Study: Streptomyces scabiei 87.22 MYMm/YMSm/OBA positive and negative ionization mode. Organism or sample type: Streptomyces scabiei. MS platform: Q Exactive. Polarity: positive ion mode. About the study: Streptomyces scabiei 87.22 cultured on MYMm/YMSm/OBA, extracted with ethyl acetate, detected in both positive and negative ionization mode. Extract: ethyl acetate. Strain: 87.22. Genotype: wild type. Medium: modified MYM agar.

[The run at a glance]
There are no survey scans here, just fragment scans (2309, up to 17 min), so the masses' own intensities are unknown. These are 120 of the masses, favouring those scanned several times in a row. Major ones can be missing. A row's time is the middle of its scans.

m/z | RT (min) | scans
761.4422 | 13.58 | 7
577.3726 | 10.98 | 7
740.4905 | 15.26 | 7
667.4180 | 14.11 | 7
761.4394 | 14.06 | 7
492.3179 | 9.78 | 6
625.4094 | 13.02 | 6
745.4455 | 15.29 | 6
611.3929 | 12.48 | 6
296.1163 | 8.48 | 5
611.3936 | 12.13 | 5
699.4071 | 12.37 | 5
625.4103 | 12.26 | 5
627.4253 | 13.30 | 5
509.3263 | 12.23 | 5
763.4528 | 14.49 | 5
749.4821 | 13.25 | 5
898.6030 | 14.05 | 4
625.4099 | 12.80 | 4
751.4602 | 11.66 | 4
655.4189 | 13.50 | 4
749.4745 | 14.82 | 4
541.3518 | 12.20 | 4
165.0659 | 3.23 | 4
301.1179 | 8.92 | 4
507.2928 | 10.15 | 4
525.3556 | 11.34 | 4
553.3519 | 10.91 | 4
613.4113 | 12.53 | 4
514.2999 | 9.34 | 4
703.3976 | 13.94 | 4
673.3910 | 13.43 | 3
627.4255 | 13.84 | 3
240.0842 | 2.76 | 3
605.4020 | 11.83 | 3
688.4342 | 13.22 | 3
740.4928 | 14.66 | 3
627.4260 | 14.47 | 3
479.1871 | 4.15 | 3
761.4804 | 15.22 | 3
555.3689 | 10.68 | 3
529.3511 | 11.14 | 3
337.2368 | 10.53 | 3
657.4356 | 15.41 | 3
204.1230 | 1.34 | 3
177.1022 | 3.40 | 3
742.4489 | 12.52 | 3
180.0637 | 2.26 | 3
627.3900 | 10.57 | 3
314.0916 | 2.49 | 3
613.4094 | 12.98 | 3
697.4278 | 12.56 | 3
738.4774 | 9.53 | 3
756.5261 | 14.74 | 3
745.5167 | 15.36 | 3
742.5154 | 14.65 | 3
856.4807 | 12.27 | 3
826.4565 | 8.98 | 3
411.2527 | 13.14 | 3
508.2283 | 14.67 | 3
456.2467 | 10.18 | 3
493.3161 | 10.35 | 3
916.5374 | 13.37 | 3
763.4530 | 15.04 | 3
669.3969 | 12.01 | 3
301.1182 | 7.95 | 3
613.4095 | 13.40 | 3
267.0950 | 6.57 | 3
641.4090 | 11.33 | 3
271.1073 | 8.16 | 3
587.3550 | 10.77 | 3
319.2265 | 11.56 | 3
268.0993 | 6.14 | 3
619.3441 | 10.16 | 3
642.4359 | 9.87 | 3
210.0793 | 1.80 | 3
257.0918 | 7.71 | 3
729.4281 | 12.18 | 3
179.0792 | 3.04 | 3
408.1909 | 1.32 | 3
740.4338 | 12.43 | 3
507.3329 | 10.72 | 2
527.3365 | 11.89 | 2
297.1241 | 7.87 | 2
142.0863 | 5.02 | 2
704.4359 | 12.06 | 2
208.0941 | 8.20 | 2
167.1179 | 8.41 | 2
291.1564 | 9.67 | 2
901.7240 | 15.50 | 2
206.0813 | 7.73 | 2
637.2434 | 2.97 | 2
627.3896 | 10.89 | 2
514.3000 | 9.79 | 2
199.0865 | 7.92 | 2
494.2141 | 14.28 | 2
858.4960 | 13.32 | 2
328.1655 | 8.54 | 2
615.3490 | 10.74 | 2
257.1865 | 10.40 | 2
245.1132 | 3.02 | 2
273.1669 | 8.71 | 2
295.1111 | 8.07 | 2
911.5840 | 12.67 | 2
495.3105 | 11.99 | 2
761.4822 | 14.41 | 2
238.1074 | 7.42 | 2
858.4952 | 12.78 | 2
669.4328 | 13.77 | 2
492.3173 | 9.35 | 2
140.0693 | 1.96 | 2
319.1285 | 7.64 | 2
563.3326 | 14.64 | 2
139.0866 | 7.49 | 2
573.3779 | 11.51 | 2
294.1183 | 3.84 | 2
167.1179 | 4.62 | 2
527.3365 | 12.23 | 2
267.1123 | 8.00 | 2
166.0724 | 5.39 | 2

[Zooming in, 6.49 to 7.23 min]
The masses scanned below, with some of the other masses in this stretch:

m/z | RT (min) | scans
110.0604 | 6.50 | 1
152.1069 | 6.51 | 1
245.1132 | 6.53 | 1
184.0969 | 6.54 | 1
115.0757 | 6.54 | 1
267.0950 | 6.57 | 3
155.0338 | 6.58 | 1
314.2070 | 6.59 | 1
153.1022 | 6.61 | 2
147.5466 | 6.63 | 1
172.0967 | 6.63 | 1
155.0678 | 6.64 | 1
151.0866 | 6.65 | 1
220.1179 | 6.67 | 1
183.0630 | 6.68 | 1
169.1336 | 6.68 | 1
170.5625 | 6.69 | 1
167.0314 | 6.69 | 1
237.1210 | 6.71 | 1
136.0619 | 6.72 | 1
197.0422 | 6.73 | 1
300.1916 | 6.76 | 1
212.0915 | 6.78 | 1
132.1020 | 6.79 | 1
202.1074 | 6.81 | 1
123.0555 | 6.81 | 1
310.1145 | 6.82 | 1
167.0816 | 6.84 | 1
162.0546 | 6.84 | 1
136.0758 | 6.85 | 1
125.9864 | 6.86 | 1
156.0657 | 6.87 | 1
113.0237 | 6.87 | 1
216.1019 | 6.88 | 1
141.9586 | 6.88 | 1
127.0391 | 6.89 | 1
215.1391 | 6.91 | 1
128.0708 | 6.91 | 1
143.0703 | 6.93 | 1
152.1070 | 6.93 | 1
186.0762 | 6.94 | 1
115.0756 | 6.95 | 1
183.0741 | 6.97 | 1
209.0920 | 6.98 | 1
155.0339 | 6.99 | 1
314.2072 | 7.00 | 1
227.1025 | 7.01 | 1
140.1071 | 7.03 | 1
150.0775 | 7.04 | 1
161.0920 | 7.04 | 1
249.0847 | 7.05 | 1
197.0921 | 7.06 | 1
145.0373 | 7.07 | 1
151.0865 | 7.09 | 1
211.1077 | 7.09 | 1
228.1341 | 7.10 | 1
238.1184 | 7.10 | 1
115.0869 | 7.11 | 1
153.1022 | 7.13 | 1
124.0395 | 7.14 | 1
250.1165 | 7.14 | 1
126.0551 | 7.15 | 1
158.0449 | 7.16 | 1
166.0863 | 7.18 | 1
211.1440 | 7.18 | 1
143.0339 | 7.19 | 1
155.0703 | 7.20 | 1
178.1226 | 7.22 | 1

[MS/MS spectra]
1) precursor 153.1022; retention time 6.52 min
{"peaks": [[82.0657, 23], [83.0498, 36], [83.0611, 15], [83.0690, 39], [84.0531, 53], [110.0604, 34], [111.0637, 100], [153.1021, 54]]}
The ion is C8H13N2O+. This scan alone may not settle the call.

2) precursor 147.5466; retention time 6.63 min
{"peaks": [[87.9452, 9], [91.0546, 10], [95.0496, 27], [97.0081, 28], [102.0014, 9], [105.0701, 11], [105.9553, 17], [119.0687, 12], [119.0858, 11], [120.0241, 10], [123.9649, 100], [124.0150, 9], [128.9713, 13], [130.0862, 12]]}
Not annotated.

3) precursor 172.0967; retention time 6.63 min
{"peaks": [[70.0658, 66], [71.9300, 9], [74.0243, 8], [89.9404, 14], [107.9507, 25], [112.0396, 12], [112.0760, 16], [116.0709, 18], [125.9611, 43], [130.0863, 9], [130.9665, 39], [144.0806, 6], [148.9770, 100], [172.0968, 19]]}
Likely formula C8H13NO3 ([M+H]+, ion C8H14NO3+). Much of the strong signal is not assigned to this ion.

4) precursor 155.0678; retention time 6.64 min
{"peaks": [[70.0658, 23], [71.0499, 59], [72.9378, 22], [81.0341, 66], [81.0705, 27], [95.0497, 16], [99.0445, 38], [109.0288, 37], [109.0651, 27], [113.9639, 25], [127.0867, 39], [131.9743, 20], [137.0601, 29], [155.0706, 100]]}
Small ions: 109.0288 C6H5O2+, 99.0445 C5H7O2+.

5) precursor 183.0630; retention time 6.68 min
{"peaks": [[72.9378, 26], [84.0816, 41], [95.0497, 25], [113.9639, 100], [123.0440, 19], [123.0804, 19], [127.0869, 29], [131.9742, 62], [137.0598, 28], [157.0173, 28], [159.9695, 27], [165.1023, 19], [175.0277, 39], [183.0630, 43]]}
No annotation.

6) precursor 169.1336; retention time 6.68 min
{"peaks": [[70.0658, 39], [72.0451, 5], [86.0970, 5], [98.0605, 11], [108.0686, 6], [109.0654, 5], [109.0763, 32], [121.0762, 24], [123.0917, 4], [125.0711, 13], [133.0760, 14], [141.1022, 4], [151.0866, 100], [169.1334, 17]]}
Tentative composition C9H17N2O+. Estimated probability 0.82.
Annotated peaks: 70.0658 C4H8N+ loss of C5H9NO; 72.0451 C3H6NO+ loss of C6H11N; 86.0970 C5H12N+ loss of C4H5NO; 98.0605 C5H8NO+ loss of C4H9N; 109.0654 C7H9O+ loss of C2H8N2; 109.0763 C6H9N2+ loss of C3H8O; 121.0762 C7H9N2+; 123.0917 C7H11N2+ loss of C2H6O; 125.0711 C6H9N2O+ loss of C3H8; 141.1022 C7H13N2O+ loss of C2H4; 169.1334 C9H17N2O+ (precursor)

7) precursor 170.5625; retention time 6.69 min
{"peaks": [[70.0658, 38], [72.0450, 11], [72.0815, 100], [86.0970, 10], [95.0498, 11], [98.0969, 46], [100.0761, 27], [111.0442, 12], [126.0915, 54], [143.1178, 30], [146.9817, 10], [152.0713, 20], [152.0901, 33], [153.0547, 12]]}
Not annotated.

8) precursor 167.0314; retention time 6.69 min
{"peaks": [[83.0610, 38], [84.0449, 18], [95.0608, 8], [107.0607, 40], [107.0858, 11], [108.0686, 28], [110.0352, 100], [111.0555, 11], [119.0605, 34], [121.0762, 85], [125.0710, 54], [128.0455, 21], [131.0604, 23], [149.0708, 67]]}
Tentative composition C6H8NaO4+. Another ion of the same compound would help confirm this. Much of the strong signal is not assigned to this ion.

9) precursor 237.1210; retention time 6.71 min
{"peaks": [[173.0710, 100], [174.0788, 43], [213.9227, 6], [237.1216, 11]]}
Tentative composition C10H18N2NaO3+. Another ion of the same compound would help confirm this. Much of the strong signal is not assigned to this ion.

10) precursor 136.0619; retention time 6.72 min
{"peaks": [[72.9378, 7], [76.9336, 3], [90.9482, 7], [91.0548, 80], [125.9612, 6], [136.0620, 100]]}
Tentative composition C5H6N5+.

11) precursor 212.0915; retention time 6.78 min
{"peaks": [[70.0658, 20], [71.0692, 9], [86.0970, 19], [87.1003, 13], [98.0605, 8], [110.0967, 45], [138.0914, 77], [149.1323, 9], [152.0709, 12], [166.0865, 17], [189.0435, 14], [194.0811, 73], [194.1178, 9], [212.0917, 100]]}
Likely formula C10H13NO4 ([M+H]+, ion C10H14NO4+). Estimated probability 0.85.
Annotated peaks: 70.0658 C4H8N+; 98.0605 C5H8NO+; 110.0967 C7H12N+; 138.0914 C8H12NO+ loss of C2H2O3; 152.0709 C8H10NO2+ loss of C2H4O2; 166.0865 C9H12NO2+ loss of CH2O2; 194.0811 C10H12NO3+ loss of H2O; 212.0917 C10H14NO4+ (precursor)

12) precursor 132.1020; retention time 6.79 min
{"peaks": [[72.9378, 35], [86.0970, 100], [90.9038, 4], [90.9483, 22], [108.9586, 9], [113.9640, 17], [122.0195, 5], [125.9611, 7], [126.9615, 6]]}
Likely formula C6H13NO2 ([M+H]+, ion C6H14NO2+). Estimated probability 0.99.
Annotated peaks: 86.0970 C5H12N+ loss of CH2O2
Possible structures for C6H13NO2 [M+H]+ (probability): Leucine, CC(C)CC(N)C(=O)O: 0.34; Isoleucine, CCC(C)C(N)C(=O)O: 0.06; not listed: 0.60

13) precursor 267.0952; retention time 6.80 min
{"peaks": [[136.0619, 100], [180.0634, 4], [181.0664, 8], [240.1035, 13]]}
The ion is C10H16N2NaO5+. Another ion of the same compound would help confirm this.

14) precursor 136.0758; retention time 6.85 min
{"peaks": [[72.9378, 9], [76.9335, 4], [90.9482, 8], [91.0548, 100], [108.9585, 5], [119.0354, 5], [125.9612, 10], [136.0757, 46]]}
The ion is C8H10NO+. Estimated probability 1.00.
Annotated peaks: 91.0548 C7H7+ loss of CH3NO; 136.0757 C8H10NO+ (precursor)

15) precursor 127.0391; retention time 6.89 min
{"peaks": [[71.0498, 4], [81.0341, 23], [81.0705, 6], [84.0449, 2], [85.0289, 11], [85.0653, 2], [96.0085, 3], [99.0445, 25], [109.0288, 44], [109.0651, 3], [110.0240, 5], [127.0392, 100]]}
The ion is C6H7O3+. Estimated probability 1.00.
Annotated peaks: 71.0498 C4H7O+ loss of C2O2; 81.0341 C5H5O+ loss of CH2O2; 85.0289 C4H5O2+ loss of C2H2O; 99.0445 C5H7O2+ loss of CO; 109.0288 C6H5O2+ loss of H2O; 127.0392 C6H7O3+ (precursor)

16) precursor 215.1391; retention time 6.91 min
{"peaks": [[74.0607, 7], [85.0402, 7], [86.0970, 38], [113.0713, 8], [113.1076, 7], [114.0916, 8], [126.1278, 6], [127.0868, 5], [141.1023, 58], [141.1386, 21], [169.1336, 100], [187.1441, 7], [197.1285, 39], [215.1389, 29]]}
Likely formula C10H18N2O3 ([M+H]+, ion C10H19N2O3+). Estimated probability 0.97.
Annotated peaks: 74.0607 C3H8NO+; 85.0402 C3H5N2O+; 86.0970 C5H12N+; 113.0713 C5H9N2O+; 113.1076 C6H13N2+; 114.0916 C6H12NO+; 126.1278 C8H16N+ loss of C2H3NO3; 127.0868 C6H11N2O+ loss of C4H8O2; 141.1023 C7H13N2O+ loss of C3H6O2; 141.1386 C8H17N2+ loss of C2H2O3; 169.1336 C9H17N2O+ loss of CH2O2; 187.1441 C9H19N2O2+ loss of CO; 197.1285 C10H17N2O2+ loss of H2O; 215.1389 C10H19N2O3+ (precursor)
Possible structures for C10H18N2O3 [M+H]+ (probability): CC(C)CC1NC(=O)C(C(C)O)NC1=O: 0.23; 3-butan-2-yl-6-(1-hydroxyethyl)piperazine-2,5-dione, CCC(C)C1NC(=O)C(C(C)O)NC1=O (in silico): 0.10; CC(C)CC1NC(C(C)C(=O)O)NC1=O: 0.03; not listed: 0.64

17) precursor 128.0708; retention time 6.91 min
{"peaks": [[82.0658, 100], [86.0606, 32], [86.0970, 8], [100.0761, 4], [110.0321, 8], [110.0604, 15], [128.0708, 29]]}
The ion is C6H10NO2+. Estimated probability 1.00.
Annotated peaks: 82.0658 C5H8N+ loss of CH2O2; 86.0606 C4H8NO+ loss of C2H2O; 100.0761 C5H10NO+ loss of CO; 110.0604 C6H8NO+ loss of H2O; 128.0708 C6H10NO2+ (precursor)

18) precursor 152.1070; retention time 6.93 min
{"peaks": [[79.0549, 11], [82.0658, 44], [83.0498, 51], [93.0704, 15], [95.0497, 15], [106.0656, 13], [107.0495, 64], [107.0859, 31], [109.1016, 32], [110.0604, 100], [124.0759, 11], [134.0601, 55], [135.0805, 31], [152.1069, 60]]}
The ion is C9H14NO+. Estimated probability 1.00.
Annotated peaks: 79.0549 C6H7+ loss of C3H7NO; 82.0658 C5H8N+ loss of C4H6O; 83.0498 C5H7O+ loss of C4H7N; 93.0704 C7H9+ loss of C2H5NO; 95.0497 C6H7O+ loss of C3H7N; 106.0656 C7H8N+ loss of C2H6O; 107.0495 C7H7O+ loss of C2H7N; 107.0859 C8H11+ loss of CH3NO; 109.1016 C8H13+ loss of HNCO; 110.0604 C6H8NO+ loss of C3H6; 124.0759 C7H10NO+ loss of C2H4; 135.0805 C9H11O+ loss of NH3; 152.1069 C9H14NO+ (precursor)

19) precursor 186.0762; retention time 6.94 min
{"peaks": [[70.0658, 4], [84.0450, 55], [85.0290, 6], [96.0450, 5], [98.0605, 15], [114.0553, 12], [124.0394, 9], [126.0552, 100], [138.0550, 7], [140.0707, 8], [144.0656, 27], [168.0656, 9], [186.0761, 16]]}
The ion is C8H12NO4+. Estimated probability 1.00.
Annotated peaks: 70.0658 C4H8N+; 84.0450 C4H6NO+; 85.0290 C4H5O2+; 96.0450 C5H6NO+ loss of C3H6O3; 98.0605 C5H8NO+ loss of C3H4O3; 114.0553 C5H8NO2+ loss of C3H4O2; 124.0394 C6H6NO2+ loss of C2H6O2; 126.0552 C6H8NO2+ loss of C2H4O2; 138.0550 C7H8NO2+ loss of CH4O2; 140.0707 C7H10NO2+ loss of CH2O2; 144.0656 C6H10NO3+ loss of C2H2O; 168.0656 C8H10NO3+ loss of H2O; 186.0761 C8H12NO4+ (precursor)
Possible structures (probability): CC(=O)NC1C2OCC(O2)C(O)C1O as [M+H-H2O]+: 0.06; N-acetylglucosamine, CC(=O)NC1C(O)OC(CO)C(O)C1O as [M+H-2H2O]+: 0.05; CC(=O)NC1=CC(O)C(CO)OC1O as [M+H-H2O]+: 0.03; not listed: 0.86

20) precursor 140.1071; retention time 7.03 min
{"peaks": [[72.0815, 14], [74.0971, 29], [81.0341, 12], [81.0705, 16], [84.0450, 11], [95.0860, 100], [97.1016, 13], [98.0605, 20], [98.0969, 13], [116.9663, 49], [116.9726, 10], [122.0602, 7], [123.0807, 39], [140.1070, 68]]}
The ion is C8H14NO+. Estimated probability 0.98.
Annotated peaks: 72.0815 C4H10N+ loss of C4H4O; 74.0971 C4H12N+ loss of C4H2O; 81.0341 C5H5O+ loss of C3H9N; 81.0705 C6H9+ loss of C2H5NO; 84.0450 C4H6NO+ loss of C4H8; 95.0860 C7H11+ loss of CH3NO; 97.1016 C7H13+ loss of HNCO; 98.0605 C5H8NO+ loss of C3H6; 98.0969 C6H12N+ loss of C2H2O; 123.0807 C8H11O+ loss of NH3; 140.1070 C8H14NO+ (precursor)

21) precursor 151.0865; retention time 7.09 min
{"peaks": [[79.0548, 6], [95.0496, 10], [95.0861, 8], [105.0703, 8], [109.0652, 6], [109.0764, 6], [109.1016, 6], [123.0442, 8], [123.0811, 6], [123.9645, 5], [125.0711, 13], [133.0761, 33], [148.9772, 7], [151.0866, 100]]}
The ion is C8H11N2O+. Estimated probability 0.98.
Annotated peaks: 79.0548 C6H7+ loss of C2H4N2O; 95.0496 C6H7O+ loss of C2H4N2; 95.0861 C7H11+ loss of CN2O; 109.0652 C7H9O+ loss of CH2N2; 109.0764 C6H9N2+ loss of C2H2O; 125.0711 C6H9N2O+ loss of C2H2; 133.0761 C8H9N2+ loss of H2O; 151.0866 C8H11N2O+ (precursor)

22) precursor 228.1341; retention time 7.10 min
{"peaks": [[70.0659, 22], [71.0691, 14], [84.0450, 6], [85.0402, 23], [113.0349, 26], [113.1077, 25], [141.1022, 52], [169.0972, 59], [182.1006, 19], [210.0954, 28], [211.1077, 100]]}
Likely formula C10H17N3O3 ([M+H]+, ion C10H18N3O3+). Estimated probability 0.87.
Annotated peaks: 70.0659 C4H8N+; 84.0450 C4H6NO+; 85.0402 C3H5N2O+; 113.0349 C4H5N2O2+; 113.1077 C6H13N2+; 141.1022 C7H13N2O+ loss of C3H5NO2; 169.0972 C8H13N2O2+ loss of C2H5NO; 211.1077 C10H15N2O3+ loss of NH3
Possible structures for C10H17N3O3 [M+H]+ (probability): Cordycedipeptide A, CCC(C)C1NC(=O)C(CC(N)=O)NC1=O: 0.39; CC(C)CC1NC(=O)C(CC(N)=O)NC1=O: 0.20; not listed: 0.41

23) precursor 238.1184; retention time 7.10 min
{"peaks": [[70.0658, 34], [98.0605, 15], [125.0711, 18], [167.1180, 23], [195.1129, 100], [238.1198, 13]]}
The ion is C11H16N3O3+. Estimated probability 0.91.
Annotated peaks: 70.0658 C4H8N+; 98.0605 C5H8NO+; 125.0711 C6H9N2O+; 167.1180 C9H15N2O+ loss of C2HNO2; 195.1129 C10H15N2O2+ loss of HNCO; 238.1198 C11H16N3O3+ (precursor)

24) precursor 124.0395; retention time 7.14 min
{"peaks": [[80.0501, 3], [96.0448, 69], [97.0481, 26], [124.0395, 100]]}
Likely formula C6H5NO2 ([M+H]+, ion C6H6NO2+). Estimated probability 0.93.
Annotated peaks: 80.0501 C5H6N+ loss of CO2; 96.0448 C5H6NO+ loss of CO; 124.0395 C6H6NO2+ (precursor)
Possible structures for C6H5NO2 [M+H]+ (probability): nicotinic acid, O=C(O)c1cccnc1: 0.36; Isonicotinic acid, O=C(O)c1ccncc1: 0.03; not listed: 0.61

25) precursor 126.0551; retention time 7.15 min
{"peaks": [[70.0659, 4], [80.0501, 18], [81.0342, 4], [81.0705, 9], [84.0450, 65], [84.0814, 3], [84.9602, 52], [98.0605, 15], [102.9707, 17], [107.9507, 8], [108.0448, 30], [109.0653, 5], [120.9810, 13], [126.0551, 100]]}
Likely formula C6H7NO2 ([M+H]+, ion C6H8NO2+). Estimated probability 0.92.
Annotated peaks: 70.0659 C4H8N+ loss of C2O2; 80.0501 C5H6N+ loss of CH2O2; 81.0342 C5H5O+ loss of CH3NO; 84.0450 C4H6NO+ loss of C2H2O; 98.0605 C5H8NO+ loss of CO; 108.0448 C6H6NO+ loss of H2O; 126.0551 C6H8NO2+ (precursor)
Possible structures for C6H7NO2 [M+H]+ (probability): 1-(3-hydroxy-1H-pyrrol-2-yl)ethanone, CC(=O)c1[nH]ccc1O: 0.04; CC(=O)c1cc[nH]c1O (in silico): 0.04; 1-(5-hydroxy-1H-pyrrol-2-yl)ethanone, CC(=O)c1ccc(O)[nH]1: 0.04; not listed: 0.88

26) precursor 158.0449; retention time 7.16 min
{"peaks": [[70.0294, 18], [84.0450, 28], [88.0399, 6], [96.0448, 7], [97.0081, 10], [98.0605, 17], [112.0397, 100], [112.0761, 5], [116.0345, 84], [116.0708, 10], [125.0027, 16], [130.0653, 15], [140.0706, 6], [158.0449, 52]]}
The ion is C6H8NO4+. Estimated probability 0.99.
Annotated peaks: 70.0294 C3H4NO+ loss of C3H4O3; 84.0450 C4H6NO+ loss of C2H2O3; 88.0399 C3H6NO2+ loss of C3H2O2; 96.0448 C5H6NO+ loss of CH2O3; 112.0397 C5H6NO2+ loss of CH2O2; 116.0345 C4H6NO3+ loss of C2H2O; 158.0449 C6H8NO4+ (precursor)
Possible structures (probability): 3-hydroxy-2-(2-oxopropanoylamino)propanoic acid, CC(=O)C(=O)NC(CO)C(=O)O as [M+H-H2O]+: 0.08; 2-(ethynylamino)butanedioic acid, C#CNC(CC(=O)O)C(=O)O as [M+H]+: 0.08; Clavam-2-carboxylate, O=C(O)C1CN2C(=O)CC2O1 as [M+H]+: 0.04; not listed: 0.80

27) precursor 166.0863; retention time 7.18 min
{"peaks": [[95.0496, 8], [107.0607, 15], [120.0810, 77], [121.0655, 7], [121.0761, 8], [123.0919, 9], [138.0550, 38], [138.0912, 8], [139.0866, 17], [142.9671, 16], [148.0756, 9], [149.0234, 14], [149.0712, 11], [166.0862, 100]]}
Likely formula C9H11NO2 ([M+H]+, ion C9H12NO2+). Estimated probability 0.90.
Annotated peaks: 95.0496 C6H7O+ loss of C3H5NO; 120.0810 C8H10N+ loss of CH2O2; 121.0655 C8H9O+ loss of CH3NO; 138.0550 C7H8NO2+ loss of C2H4; 138.0912 C8H12NO+ loss of CO; 148.0756 C9H10NO+ loss of H2O; 166.0862 C9H12NO2+ (precursor)

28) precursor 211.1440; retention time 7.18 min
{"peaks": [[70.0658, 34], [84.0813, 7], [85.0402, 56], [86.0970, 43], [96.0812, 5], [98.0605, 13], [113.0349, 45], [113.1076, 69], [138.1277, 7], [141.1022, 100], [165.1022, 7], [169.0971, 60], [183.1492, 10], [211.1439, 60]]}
The ion is C11H19N2O2+. Estimated probability 1.00. Class: Carboxylic acids and derivatives.
Annotated peaks: 70.0658 C4H8N+; 84.0813 C5H10N+; 85.0402 C3H5N2O+; 86.0970 C5H12N+; 96.0812 C6H10N+; 98.0605 C5H8NO+; 113.0349 C4H5N2O2+ loss of C7H14; 113.1076 C6H13N2+ loss of C5H6O2; 138.1277 C9H16N+ loss of C2H3NO2; 141.1022 C7H13N2O+ loss of C4H6O; 165.1022 C9H13N2O+ loss of C2H6O; 169.0971 C8H13N2O2+ loss of C3H6; 183.1492 C10H19N2O+ loss of CO; 211.1439 C11H19N2O2+ (precursor)

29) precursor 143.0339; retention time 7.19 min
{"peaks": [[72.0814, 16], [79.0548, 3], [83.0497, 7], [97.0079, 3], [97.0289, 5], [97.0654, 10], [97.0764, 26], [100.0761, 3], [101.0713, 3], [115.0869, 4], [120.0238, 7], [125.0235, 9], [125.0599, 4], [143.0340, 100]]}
Likely formula C6H6O4 ([M+H]+, ion C6H7O4+).

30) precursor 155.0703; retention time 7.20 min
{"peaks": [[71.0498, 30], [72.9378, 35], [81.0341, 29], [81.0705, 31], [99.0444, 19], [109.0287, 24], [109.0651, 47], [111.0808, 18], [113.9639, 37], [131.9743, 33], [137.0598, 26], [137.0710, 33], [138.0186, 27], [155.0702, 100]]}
Losses from the precursor: H2O to 137.0598, CH2O2 to 109.0651, C2H6O to 109.0287, C2H2O3 to 81.0705. Small ions: 111.0808 C7H11O+, 109.0651 C7H9O+, 109.0287 C6H5O2+, 99.0444 C5H7O2+.

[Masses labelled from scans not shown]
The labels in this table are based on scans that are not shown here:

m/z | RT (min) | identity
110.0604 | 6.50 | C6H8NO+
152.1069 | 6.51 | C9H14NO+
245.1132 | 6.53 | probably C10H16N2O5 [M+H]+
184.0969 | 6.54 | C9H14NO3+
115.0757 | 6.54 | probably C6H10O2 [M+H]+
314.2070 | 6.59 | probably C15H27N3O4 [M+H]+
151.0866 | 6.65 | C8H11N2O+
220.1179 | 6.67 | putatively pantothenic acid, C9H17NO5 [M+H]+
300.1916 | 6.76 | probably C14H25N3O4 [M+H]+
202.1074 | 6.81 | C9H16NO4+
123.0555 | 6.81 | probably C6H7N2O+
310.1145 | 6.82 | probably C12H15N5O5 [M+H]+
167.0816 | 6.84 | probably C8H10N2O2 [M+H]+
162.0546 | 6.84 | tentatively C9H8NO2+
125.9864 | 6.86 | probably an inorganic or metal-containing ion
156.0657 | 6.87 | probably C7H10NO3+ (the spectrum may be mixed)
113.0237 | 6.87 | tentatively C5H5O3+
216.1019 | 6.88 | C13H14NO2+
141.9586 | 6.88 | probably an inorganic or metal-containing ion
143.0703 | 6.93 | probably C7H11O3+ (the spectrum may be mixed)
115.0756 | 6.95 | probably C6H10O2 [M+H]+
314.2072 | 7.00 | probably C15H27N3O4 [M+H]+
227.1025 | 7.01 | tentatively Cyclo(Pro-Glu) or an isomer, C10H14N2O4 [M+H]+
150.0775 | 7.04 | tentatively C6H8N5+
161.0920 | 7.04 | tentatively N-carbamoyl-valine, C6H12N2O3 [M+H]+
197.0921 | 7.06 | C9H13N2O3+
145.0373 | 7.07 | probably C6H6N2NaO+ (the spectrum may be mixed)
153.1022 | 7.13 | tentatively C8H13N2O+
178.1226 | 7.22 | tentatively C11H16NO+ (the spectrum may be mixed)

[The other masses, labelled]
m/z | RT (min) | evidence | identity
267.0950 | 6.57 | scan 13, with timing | probably [M+Na]+ of the molecule that gives 245.1132 (C10H16N2O5)
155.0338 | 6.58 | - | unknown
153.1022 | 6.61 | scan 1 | probably C8H13N2O+
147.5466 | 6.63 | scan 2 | unknown
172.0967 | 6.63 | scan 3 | probably C8H13NO3 [M+H]+ (the spectrum may be mixed)
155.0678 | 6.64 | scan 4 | unknown
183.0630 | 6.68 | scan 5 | unknown
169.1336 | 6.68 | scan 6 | tentatively C9H17N2O+
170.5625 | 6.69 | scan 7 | unknown
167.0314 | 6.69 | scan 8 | tentatively C6H8NaO4+ (the spectrum may be mixed)
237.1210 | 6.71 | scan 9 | tentatively C10H18N2NaO3+ (the spectrum may be mixed)
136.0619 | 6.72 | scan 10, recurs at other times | tentatively C5H6N5+ (perhaps background, or a peak's tail)
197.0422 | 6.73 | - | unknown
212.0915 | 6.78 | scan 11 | probably C10H13NO4 [M+H]+
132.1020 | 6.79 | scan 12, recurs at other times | probably C6H13NO2 [M+H]+ (perhaps background, or a peak's tail)
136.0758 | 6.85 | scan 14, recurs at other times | C8H10NO+ (perhaps background, or a peak's tail)
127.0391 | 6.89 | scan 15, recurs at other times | C6H7O3+ (perhaps background, or a peak's tail)
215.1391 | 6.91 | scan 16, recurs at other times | probably C10H18N2O3 [M+H]+ (perhaps background, or a peak's tail)
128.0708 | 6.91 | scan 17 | C6H10NO2+
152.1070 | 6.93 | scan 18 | C9H14NO+
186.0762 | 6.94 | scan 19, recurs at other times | C8H12NO4+ (perhaps background, or a peak's tail)
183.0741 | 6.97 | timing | probably [M+Na]+ of the molecule that gives 161.0920 (tentatively N-carbamoyl-valine)
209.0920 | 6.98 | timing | probably [M+H-H2O]+ of the molecule that gives 227.1025 (tentatively Cyclo(Pro-Glu) or an isomer)
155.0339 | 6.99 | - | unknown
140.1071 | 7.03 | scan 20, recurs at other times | C8H14NO+ (perhaps background, or a peak's tail)
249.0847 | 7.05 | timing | probably [M+Na]+ of the molecule that gives 227.1025 (tentatively Cyclo(Pro-Glu) or an isomer)
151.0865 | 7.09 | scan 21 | C8H11N2O+
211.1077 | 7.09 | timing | probably [M+H-NH3]+ of the molecule that gives 228.1341 (C10H17N3O3)
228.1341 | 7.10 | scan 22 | probably C10H17N3O3 [M+H]+
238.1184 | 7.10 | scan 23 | C11H16N3O3+
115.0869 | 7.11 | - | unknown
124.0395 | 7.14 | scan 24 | probably C6H5NO2 [M+H]+
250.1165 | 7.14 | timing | probably [M+Na]+ of the molecule that gives 228.1341 (C10H17N3O3)
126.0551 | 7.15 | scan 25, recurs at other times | probably C6H7NO2 [M+H]+ (perhaps background, or a peak's tail)
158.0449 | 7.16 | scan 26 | C6H8NO4+
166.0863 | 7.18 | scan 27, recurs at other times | probably C9H11NO2 [M+H]+ (perhaps background, or a peak's tail)
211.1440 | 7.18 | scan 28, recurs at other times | C11H19N2O2+ (perhaps background, or a peak's tail)
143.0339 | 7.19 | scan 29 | probably C6H6O4 [M+H]+
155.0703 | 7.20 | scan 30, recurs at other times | unknown (perhaps background, or a peak's tail)

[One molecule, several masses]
- At 6.53 min, 2 masses probably come from one molecule, C10H16N2O5: 245.1132 [M+H]+ and 267.0950 [M+Na]+.
- At 7.01 min, 3 masses probably come from one molecule, tentatively Cyclo(Pro-Glu) or an isomer (C10H14N2O4): 227.1025 [M+H]+, 249.0847 [M+Na]+ and 209.0920 [M+H-H2O]+.
- At 7.04 min, 2 masses probably come from one molecule, tentatively N-carbamoyl-valine (C6H12N2O3): 161.0920 [M+H]+ and 183.0741 [M+Na]+.
- At 7.10 min, 3 masses probably come from one molecule, C10H17N3O3: 228.1341 [M+H]+, 250.1165 [M+Na]+ and 211.1077 [M+H-NH3]+.